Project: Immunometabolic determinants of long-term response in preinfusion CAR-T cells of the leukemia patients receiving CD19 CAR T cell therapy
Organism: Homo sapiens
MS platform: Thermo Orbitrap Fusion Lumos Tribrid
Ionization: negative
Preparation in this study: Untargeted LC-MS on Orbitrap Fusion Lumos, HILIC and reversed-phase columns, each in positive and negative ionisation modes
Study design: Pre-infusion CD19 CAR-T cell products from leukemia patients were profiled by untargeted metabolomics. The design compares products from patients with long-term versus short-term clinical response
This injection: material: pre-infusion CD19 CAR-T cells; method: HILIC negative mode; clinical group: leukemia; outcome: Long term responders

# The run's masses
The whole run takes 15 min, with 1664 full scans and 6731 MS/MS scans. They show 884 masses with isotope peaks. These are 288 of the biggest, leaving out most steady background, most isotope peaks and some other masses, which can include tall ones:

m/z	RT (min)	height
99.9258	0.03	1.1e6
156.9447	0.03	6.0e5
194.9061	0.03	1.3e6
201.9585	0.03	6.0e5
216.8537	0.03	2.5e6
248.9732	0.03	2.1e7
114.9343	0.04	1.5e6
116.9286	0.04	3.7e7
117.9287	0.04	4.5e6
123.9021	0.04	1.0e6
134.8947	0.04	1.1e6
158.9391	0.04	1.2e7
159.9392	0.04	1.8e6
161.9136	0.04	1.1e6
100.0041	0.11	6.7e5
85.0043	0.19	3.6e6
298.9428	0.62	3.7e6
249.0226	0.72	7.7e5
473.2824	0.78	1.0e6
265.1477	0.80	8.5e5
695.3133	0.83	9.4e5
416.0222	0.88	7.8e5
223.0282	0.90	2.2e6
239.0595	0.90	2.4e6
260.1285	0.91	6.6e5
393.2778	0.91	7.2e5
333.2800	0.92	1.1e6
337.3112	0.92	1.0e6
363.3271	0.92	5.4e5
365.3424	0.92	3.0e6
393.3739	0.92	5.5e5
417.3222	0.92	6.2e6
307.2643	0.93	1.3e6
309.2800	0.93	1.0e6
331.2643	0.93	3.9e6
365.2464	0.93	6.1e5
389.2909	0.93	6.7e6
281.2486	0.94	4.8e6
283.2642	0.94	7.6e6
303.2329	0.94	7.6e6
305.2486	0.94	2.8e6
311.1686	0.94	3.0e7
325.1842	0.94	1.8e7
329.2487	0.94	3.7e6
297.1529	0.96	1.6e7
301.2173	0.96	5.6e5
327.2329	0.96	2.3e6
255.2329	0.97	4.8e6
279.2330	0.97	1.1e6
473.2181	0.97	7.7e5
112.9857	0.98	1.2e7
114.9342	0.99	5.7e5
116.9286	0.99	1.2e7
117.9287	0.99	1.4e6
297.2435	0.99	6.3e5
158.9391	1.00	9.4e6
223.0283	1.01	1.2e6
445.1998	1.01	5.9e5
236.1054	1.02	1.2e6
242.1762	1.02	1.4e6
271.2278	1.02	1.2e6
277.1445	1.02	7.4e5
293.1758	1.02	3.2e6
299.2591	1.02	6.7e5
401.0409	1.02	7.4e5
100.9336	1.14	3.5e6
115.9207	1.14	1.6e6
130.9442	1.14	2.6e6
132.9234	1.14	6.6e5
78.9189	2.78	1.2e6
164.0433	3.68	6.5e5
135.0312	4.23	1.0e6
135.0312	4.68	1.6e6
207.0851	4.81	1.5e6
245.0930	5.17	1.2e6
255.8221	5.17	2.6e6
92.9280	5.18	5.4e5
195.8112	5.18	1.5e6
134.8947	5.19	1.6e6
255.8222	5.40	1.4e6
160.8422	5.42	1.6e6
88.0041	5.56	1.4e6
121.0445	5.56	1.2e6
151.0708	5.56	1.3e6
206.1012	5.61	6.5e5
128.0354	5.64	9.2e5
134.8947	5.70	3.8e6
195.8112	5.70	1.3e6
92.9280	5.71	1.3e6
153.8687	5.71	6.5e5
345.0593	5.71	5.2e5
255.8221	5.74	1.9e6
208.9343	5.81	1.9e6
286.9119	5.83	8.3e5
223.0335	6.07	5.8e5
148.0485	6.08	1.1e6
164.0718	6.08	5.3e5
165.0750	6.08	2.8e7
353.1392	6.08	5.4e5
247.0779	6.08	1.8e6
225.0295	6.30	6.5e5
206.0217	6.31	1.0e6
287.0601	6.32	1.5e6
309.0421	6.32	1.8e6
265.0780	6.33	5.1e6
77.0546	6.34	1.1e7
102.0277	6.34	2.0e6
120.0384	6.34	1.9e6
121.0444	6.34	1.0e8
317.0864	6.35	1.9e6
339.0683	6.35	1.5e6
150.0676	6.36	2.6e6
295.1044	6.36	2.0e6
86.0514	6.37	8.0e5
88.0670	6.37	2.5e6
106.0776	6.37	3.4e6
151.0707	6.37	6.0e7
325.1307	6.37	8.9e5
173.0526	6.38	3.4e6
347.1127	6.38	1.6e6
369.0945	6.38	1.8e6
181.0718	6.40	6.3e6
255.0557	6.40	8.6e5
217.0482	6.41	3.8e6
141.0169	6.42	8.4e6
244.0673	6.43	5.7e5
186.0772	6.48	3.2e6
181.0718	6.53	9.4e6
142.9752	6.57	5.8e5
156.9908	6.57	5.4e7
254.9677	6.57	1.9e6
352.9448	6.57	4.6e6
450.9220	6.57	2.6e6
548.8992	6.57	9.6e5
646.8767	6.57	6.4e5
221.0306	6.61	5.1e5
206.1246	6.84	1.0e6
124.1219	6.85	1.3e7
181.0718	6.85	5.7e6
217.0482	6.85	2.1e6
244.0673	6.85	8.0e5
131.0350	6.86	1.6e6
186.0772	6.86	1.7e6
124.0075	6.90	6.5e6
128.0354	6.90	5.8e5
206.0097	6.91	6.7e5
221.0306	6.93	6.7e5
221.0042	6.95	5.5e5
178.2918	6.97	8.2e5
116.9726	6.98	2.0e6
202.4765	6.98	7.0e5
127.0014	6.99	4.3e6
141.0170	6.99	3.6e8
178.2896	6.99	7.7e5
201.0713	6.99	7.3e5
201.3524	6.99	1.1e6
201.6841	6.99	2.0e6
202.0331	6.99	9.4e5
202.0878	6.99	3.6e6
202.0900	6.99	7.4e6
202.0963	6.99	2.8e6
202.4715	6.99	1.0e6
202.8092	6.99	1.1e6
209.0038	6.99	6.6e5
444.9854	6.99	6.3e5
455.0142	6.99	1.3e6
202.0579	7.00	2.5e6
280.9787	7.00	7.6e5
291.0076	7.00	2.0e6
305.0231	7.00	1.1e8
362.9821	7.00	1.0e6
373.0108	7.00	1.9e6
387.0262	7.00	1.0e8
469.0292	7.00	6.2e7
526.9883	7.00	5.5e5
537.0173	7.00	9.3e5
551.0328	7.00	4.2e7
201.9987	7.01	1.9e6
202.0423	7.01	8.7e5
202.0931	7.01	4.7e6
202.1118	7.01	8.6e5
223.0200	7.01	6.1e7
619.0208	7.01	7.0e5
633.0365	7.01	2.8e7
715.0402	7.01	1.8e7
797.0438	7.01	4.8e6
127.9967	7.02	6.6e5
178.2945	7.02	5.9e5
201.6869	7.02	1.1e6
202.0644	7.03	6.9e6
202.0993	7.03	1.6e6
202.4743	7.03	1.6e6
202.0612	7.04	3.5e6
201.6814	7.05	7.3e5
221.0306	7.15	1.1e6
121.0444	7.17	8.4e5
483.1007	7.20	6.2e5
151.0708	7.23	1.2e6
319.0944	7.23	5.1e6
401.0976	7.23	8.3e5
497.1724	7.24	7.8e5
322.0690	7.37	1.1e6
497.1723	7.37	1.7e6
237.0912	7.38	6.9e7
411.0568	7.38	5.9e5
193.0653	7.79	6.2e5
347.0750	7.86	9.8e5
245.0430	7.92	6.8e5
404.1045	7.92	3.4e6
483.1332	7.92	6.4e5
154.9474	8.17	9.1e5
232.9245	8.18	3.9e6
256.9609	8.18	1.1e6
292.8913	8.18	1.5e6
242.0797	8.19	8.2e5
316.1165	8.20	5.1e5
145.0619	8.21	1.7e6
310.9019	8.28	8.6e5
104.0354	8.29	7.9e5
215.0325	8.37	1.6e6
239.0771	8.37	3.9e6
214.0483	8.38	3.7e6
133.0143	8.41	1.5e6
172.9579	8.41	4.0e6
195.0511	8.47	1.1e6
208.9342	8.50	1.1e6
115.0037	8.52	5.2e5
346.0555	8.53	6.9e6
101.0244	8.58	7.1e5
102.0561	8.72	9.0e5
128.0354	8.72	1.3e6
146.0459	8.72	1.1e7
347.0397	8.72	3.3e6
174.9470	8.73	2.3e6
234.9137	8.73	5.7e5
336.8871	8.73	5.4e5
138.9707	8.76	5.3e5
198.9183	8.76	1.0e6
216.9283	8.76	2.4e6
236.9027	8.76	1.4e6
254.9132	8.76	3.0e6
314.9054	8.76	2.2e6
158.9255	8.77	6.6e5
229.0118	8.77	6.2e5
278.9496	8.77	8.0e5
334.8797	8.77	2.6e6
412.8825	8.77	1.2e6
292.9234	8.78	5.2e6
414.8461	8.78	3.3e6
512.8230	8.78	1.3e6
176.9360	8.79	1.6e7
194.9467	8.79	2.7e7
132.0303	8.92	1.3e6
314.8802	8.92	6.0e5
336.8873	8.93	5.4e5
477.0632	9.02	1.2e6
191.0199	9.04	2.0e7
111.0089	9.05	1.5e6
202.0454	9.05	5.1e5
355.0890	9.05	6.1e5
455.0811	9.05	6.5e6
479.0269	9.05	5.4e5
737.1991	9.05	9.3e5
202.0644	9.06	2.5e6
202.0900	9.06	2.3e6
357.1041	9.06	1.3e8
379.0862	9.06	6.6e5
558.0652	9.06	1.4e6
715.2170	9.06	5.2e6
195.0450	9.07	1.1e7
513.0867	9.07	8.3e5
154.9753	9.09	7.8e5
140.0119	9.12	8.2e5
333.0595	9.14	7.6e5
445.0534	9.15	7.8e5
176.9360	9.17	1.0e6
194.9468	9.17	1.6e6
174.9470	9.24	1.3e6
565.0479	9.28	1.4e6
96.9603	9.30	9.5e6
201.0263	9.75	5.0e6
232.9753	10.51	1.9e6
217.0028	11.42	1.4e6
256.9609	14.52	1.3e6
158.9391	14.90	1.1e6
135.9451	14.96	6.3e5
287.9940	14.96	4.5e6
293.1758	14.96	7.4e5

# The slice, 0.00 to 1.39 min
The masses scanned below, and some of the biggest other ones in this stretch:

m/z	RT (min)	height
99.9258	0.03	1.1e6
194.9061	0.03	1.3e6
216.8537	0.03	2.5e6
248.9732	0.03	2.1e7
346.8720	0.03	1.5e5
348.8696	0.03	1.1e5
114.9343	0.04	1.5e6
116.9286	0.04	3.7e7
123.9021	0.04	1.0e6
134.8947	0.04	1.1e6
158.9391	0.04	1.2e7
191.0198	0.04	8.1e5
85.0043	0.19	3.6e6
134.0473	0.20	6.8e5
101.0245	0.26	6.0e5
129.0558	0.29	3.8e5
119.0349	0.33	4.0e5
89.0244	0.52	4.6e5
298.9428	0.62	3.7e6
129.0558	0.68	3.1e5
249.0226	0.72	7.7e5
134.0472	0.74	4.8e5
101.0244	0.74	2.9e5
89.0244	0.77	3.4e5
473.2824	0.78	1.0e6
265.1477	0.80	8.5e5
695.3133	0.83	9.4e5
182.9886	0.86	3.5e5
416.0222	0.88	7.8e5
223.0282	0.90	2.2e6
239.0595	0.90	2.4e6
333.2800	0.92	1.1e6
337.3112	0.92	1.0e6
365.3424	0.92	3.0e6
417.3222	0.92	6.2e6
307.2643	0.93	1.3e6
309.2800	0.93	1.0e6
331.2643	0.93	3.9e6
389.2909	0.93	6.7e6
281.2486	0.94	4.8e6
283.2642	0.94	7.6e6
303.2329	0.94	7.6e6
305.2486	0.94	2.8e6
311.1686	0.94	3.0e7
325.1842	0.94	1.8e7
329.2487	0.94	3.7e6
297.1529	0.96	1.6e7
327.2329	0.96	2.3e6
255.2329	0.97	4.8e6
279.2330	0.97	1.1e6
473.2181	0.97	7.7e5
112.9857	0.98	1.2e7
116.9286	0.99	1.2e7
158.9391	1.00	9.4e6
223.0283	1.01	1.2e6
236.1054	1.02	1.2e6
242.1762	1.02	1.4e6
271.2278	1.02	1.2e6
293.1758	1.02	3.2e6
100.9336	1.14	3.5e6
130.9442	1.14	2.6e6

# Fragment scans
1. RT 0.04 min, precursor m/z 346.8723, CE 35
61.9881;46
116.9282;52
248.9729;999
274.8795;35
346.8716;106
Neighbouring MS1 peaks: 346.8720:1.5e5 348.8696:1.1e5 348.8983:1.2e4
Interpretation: Likely inorganic or metal-containing ion.

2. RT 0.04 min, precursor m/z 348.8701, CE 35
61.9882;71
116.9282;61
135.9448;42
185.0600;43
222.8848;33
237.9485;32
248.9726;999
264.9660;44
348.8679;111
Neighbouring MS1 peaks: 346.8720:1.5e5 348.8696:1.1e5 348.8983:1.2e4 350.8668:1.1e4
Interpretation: Likely inorganic or metal-containing ion.

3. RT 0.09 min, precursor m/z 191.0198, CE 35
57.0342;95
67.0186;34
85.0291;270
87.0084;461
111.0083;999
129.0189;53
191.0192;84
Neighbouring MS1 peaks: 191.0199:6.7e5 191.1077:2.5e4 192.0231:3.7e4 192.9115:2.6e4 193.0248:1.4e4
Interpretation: Fragment formulas: 129.0189 C5H5O4-, 111.0083 C5H3O3-, 87.0084 C3H3O3-, 85.0291 C4H5O2-, 67.0186 C4H3O-, 57.0342 C3H5O-. Putatively Citric acid (C6H8O7, [M-H]-): O=C(O)CC(O)(CC(=O)O)C(=O)O

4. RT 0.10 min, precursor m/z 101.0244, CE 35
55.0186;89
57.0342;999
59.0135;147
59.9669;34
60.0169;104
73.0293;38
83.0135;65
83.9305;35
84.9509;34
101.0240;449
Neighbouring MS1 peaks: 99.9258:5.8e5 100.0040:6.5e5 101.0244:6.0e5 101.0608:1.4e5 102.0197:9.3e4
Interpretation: Peaks explained: 59.0135 C2H3O2-, 57.0342 C3H5O-. The ion is C4H5O3-.

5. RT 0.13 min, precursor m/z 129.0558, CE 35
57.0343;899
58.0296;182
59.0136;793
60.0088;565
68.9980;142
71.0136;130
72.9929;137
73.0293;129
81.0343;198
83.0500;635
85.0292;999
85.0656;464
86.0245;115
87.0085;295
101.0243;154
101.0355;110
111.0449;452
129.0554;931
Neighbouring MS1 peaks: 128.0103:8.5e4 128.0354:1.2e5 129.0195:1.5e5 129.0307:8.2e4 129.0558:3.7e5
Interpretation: Fragment formulas: 85.0292 C4H5O2-, 59.0136 C2H3O2-, 57.0343 C3H5O-. The ion is C6H9O3-.

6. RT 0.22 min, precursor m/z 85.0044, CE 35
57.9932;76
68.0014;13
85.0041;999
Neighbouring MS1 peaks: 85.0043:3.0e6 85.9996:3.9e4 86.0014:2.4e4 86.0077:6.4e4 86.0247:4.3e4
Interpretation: C2HN2O2-; most likely C2H2N2O2 as [M-H]-. No structure assigned.
Possible structures for C2H2N2O2 [M-H]- (probability):
- 0.50 1-cyano-N-hydroxyformamide, N#CC(=O)NO
- 0.07 Furoxan, [O-][n+]1ccno1
- 0.43 none of these

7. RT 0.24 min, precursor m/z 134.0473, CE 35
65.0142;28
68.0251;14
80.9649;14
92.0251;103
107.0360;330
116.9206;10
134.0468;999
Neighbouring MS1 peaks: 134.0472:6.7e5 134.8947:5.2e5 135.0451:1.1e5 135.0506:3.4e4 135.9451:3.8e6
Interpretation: Neutral losses: CHN (hydrogen cyanide) to 107.0360. C5H5N5, seen as [M-H]-. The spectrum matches Adenine, Nc1ncnc2[nH]cnc12 (MSI level 2).

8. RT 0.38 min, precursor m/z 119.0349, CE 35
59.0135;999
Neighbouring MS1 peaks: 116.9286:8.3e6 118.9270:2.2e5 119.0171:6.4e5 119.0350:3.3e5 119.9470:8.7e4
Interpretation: The ion is C4H7O4-.

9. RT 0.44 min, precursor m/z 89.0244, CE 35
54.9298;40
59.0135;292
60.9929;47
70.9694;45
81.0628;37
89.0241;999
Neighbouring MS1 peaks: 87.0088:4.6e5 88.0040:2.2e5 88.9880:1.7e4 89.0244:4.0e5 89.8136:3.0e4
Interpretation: Fragments: 60.9929 CHO3-, 59.0135 C2H3O2-. C3H5O3-; most likely C3H6O3 as [M-H]-. No structure assigned.

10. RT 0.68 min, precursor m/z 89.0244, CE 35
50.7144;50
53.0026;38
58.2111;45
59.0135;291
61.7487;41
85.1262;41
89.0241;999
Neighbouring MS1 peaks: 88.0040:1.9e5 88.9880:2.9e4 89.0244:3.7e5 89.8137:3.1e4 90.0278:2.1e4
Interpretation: Losses from the precursor: CH2O to 59.0135, 2 H2O to 53.0026. C3H5O3-; most likely C3H6O3 as [M-H]-. No structure assigned. This scan alone may not settle the call.

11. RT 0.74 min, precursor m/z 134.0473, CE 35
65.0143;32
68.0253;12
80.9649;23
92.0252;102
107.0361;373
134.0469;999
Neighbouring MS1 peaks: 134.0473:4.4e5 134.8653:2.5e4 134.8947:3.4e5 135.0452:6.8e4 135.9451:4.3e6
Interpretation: Fragments: 107.0361 C4H3N4-, 92.0252 C4H2N3-, 65.0143 C3HN2-. Best structure, with high confidence: Adenine, Nc1nc[nH]c2ncnc1-2 (C5H5N5, [M-H]-).
Possible structures for C5H5N5 [M-H]- (probability):
- 0.95 Adenine, Nc1nc[nH]c2ncnc1-2
- 0.05 none of these

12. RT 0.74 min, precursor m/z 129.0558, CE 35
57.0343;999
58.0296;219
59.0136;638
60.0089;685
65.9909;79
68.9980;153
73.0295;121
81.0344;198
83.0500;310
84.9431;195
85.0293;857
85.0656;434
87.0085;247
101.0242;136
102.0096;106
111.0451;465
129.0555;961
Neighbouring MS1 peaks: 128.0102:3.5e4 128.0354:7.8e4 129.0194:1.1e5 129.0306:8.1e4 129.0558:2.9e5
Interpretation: Peaks explained: 85.0293 C4H5O2-, 59.0136 C2H3O2-, 57.0343 C3H5O-. The ion is C6H9O3-.

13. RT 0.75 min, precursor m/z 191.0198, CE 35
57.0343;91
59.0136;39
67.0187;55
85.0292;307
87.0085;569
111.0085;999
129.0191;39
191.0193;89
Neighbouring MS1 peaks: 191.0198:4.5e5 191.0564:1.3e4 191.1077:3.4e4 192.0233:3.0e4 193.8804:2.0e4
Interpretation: Fragment formulas: 129.0191 C5H5O4-, 111.0085 C5H3O3-, 87.0085 C3H3O3-, 85.0292 C4H5O2-, 67.0187 C4H3O-, 57.0343 C3H5O-. Neutral formula C6H8O7 ([M-H]-); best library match Citric acid, SMILES O=C(O)CC(O)(CC(=O)O)C(=O)O.

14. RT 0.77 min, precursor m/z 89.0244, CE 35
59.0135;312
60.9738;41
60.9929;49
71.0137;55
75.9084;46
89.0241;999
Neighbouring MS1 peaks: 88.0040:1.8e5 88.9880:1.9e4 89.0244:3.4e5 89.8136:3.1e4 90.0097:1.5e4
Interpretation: Fragments: 71.0137 C3H3O2-, 60.9929 CHO3-, 59.0135 C2H3O2-. C3H5O3-; most likely C3H6O3 as [M-H]-. No structure assigned.
Possible structures for C3H6O3 [M-H]- (probability):
- 0.11 3-hydroxypropionic acid, O=C(O)CCO
- 0.03 2-hydroperoxypropanal, CC(C=O)OO
- 0.86 none of these

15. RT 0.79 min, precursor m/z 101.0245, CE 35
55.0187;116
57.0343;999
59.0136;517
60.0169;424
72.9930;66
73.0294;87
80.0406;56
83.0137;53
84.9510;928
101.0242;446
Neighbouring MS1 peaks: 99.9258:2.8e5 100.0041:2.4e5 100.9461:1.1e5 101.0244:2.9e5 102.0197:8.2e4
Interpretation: Fragment formulas: 59.0136 C2H3O2-, 57.0343 C3H5O-. The ion is C4H5O3-.

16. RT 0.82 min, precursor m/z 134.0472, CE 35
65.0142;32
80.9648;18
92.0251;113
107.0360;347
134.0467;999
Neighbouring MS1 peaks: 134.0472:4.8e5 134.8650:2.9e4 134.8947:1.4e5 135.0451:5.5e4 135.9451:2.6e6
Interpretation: Assigned ions: 107.0360 C4H3N4-, 92.0251 C4H2N3-, 65.0142 C3HN2-. [M-H]- of Adenine (C5H5N5); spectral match. Nc1ncnc2[nH]cnc12

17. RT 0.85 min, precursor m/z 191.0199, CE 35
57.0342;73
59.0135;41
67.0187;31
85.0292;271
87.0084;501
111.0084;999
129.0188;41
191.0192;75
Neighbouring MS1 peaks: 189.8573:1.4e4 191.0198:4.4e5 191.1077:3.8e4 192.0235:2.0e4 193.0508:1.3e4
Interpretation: Peaks explained: 111.0084 C5H3O3-, 87.0084 C3H3O3-. Putatively Citric acid (C6H8O7, [M-H]-): O=C(O)CC(O)(CC(=O)O)C(=O)O No standard was run, so an isomer is possible.

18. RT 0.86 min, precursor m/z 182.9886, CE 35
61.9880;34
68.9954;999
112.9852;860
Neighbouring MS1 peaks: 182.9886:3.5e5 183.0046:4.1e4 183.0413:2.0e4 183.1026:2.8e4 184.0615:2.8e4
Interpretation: Assigned ions: 112.9852 C2F3O2-, 68.9954 CF3-. The ion is C3HF6O2-.

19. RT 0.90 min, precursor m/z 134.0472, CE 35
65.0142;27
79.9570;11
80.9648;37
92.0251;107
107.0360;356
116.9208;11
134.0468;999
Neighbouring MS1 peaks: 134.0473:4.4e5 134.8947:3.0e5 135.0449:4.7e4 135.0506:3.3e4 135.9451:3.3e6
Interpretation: Losses: CHN (hydrogen cyanide) to 107.0360. Putatively Adenine (C5H5N5, [M-H]-): n1c[nH]c2ncnc(N)c12

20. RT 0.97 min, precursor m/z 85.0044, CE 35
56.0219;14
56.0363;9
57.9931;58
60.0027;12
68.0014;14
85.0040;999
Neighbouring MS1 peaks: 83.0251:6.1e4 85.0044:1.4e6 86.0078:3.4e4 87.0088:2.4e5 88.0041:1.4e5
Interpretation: C2HN2O2-; most likely C2H2N2O2 as [M-H]-. No structure assigned.
Possible structures for C2H2N2O2 [M-H]- (probability):
- 0.29 1-cyano-N-hydroxyformamide, N#CC(=O)NO
- 0.12 Furoxan, [O-][n+]1ccno1
- 0.05 2-oxido-1,2,4-oxadiazol-2-ium, [O-][n+]1cnco1
- 0.54 none of these

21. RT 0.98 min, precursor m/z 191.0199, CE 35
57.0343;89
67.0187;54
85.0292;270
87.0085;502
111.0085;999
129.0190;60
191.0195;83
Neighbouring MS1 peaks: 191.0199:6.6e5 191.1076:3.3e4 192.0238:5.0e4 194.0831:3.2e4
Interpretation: Assigned ions: 111.0085 C5H3O3-, 87.0085 C3H3O3-, 85.0292 C4H5O2-. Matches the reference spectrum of Citric acid. Formula C6H8O7, ion [M-H]-, structure O=C(O)CC(O)(CC(=O)O)C(=O)O.

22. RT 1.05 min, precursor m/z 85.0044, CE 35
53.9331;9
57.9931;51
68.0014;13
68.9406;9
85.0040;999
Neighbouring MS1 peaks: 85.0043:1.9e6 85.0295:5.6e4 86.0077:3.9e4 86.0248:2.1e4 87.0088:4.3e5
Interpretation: C2HN2O2-; most likely C2H2N2O2 as [M-H]-. No structure assigned.
Possible structures for C2H2N2O2 [M-H]- (probability):
- 0.14 1-cyano-N-hydroxyformamide, N#CC(=O)NO
- 0.06 oxazirene-3-carboxamide, NC(=O)C1=NO1
- 0.03 Furoxan, [O-][n+]1ccno1
- 0.77 none of these

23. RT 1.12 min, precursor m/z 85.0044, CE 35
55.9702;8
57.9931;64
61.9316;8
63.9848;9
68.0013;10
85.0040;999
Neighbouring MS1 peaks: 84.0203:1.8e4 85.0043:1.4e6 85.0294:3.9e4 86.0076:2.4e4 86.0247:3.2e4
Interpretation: C2HN2O2-; most likely C2H2N2O2 as [M-H]-. No structure assigned.
Possible structures for C2H2N2O2 [M-H]- (probability):
- 0.13 1-cyano-N-hydroxyformamide, N#CC(=O)NO
- 0.03 Furoxan, [O-][n+]1ccno1
- 0.84 none of these

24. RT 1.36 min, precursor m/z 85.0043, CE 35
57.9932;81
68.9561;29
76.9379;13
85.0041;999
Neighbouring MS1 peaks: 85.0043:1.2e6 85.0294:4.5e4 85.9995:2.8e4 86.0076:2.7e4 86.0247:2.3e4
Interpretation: C2HN2O2-; most likely C2H2N2O2 as [M-H]-. No structure assigned.
Possible structures for C2H2N2O2 [M-H]- (probability):
- 0.13 1-cyano-N-hydroxyformamide, N#CC(=O)NO
- 0.87 none of these

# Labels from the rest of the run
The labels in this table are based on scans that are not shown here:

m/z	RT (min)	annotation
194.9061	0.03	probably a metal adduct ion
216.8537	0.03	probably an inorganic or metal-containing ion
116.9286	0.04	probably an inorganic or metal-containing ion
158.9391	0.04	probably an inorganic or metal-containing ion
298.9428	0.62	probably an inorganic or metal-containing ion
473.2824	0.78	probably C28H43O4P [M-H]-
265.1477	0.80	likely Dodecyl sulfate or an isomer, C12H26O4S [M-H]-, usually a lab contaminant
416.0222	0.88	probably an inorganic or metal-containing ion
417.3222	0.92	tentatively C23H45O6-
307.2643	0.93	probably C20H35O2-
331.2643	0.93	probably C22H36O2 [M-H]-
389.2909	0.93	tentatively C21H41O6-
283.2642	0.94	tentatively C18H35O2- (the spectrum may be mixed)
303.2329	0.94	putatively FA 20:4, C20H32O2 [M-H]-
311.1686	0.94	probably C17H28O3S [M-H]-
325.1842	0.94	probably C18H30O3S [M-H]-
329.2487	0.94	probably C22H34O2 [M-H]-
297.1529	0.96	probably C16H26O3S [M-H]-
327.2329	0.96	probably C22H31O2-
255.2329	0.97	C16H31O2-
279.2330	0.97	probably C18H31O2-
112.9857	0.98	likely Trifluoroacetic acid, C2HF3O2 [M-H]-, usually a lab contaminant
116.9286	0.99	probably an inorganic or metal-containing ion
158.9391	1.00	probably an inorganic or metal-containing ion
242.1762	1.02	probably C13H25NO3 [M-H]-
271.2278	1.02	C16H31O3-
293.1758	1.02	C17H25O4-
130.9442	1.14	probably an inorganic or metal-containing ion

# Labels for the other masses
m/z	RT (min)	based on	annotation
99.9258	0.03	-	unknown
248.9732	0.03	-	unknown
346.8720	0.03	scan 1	probably an inorganic or metal-containing ion
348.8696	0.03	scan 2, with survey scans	probably an isotope peak of 346.8720
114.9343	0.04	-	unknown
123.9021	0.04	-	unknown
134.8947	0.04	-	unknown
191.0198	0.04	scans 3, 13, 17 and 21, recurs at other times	putatively Citric acid, C6H8O7 [M-H]- (perhaps background, or a peak's tail)
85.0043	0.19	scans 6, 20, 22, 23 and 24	probably C2H2N2O2 [M-H]-
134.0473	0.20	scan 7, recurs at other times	putatively Adenine, C5H5N5 [M-H]- (perhaps background, or a peak's tail)
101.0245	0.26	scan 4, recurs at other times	C4H5O3- (perhaps background, or a peak's tail)
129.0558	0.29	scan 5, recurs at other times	C6H9O3- (perhaps background, or a peak's tail)
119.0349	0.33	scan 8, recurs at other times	C4H7O4- (perhaps background, or a peak's tail)
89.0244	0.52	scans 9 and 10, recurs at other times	probably C3H6O3 [M-H]- (perhaps background, or a peak's tail)
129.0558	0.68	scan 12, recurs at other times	C6H9O3- (perhaps background, or a peak's tail)
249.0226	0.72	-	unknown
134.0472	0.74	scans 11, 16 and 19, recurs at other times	Adenine, C5H5N5 [M-H]- (perhaps background, or a peak's tail)
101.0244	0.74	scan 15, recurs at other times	C4H5O3- (perhaps background, or a peak's tail)
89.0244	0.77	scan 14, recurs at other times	probably C3H6O3 [M-H]- (perhaps background, or a peak's tail)
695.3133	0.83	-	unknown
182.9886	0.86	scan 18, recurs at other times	C3HF6O2- (perhaps background, or a peak's tail)
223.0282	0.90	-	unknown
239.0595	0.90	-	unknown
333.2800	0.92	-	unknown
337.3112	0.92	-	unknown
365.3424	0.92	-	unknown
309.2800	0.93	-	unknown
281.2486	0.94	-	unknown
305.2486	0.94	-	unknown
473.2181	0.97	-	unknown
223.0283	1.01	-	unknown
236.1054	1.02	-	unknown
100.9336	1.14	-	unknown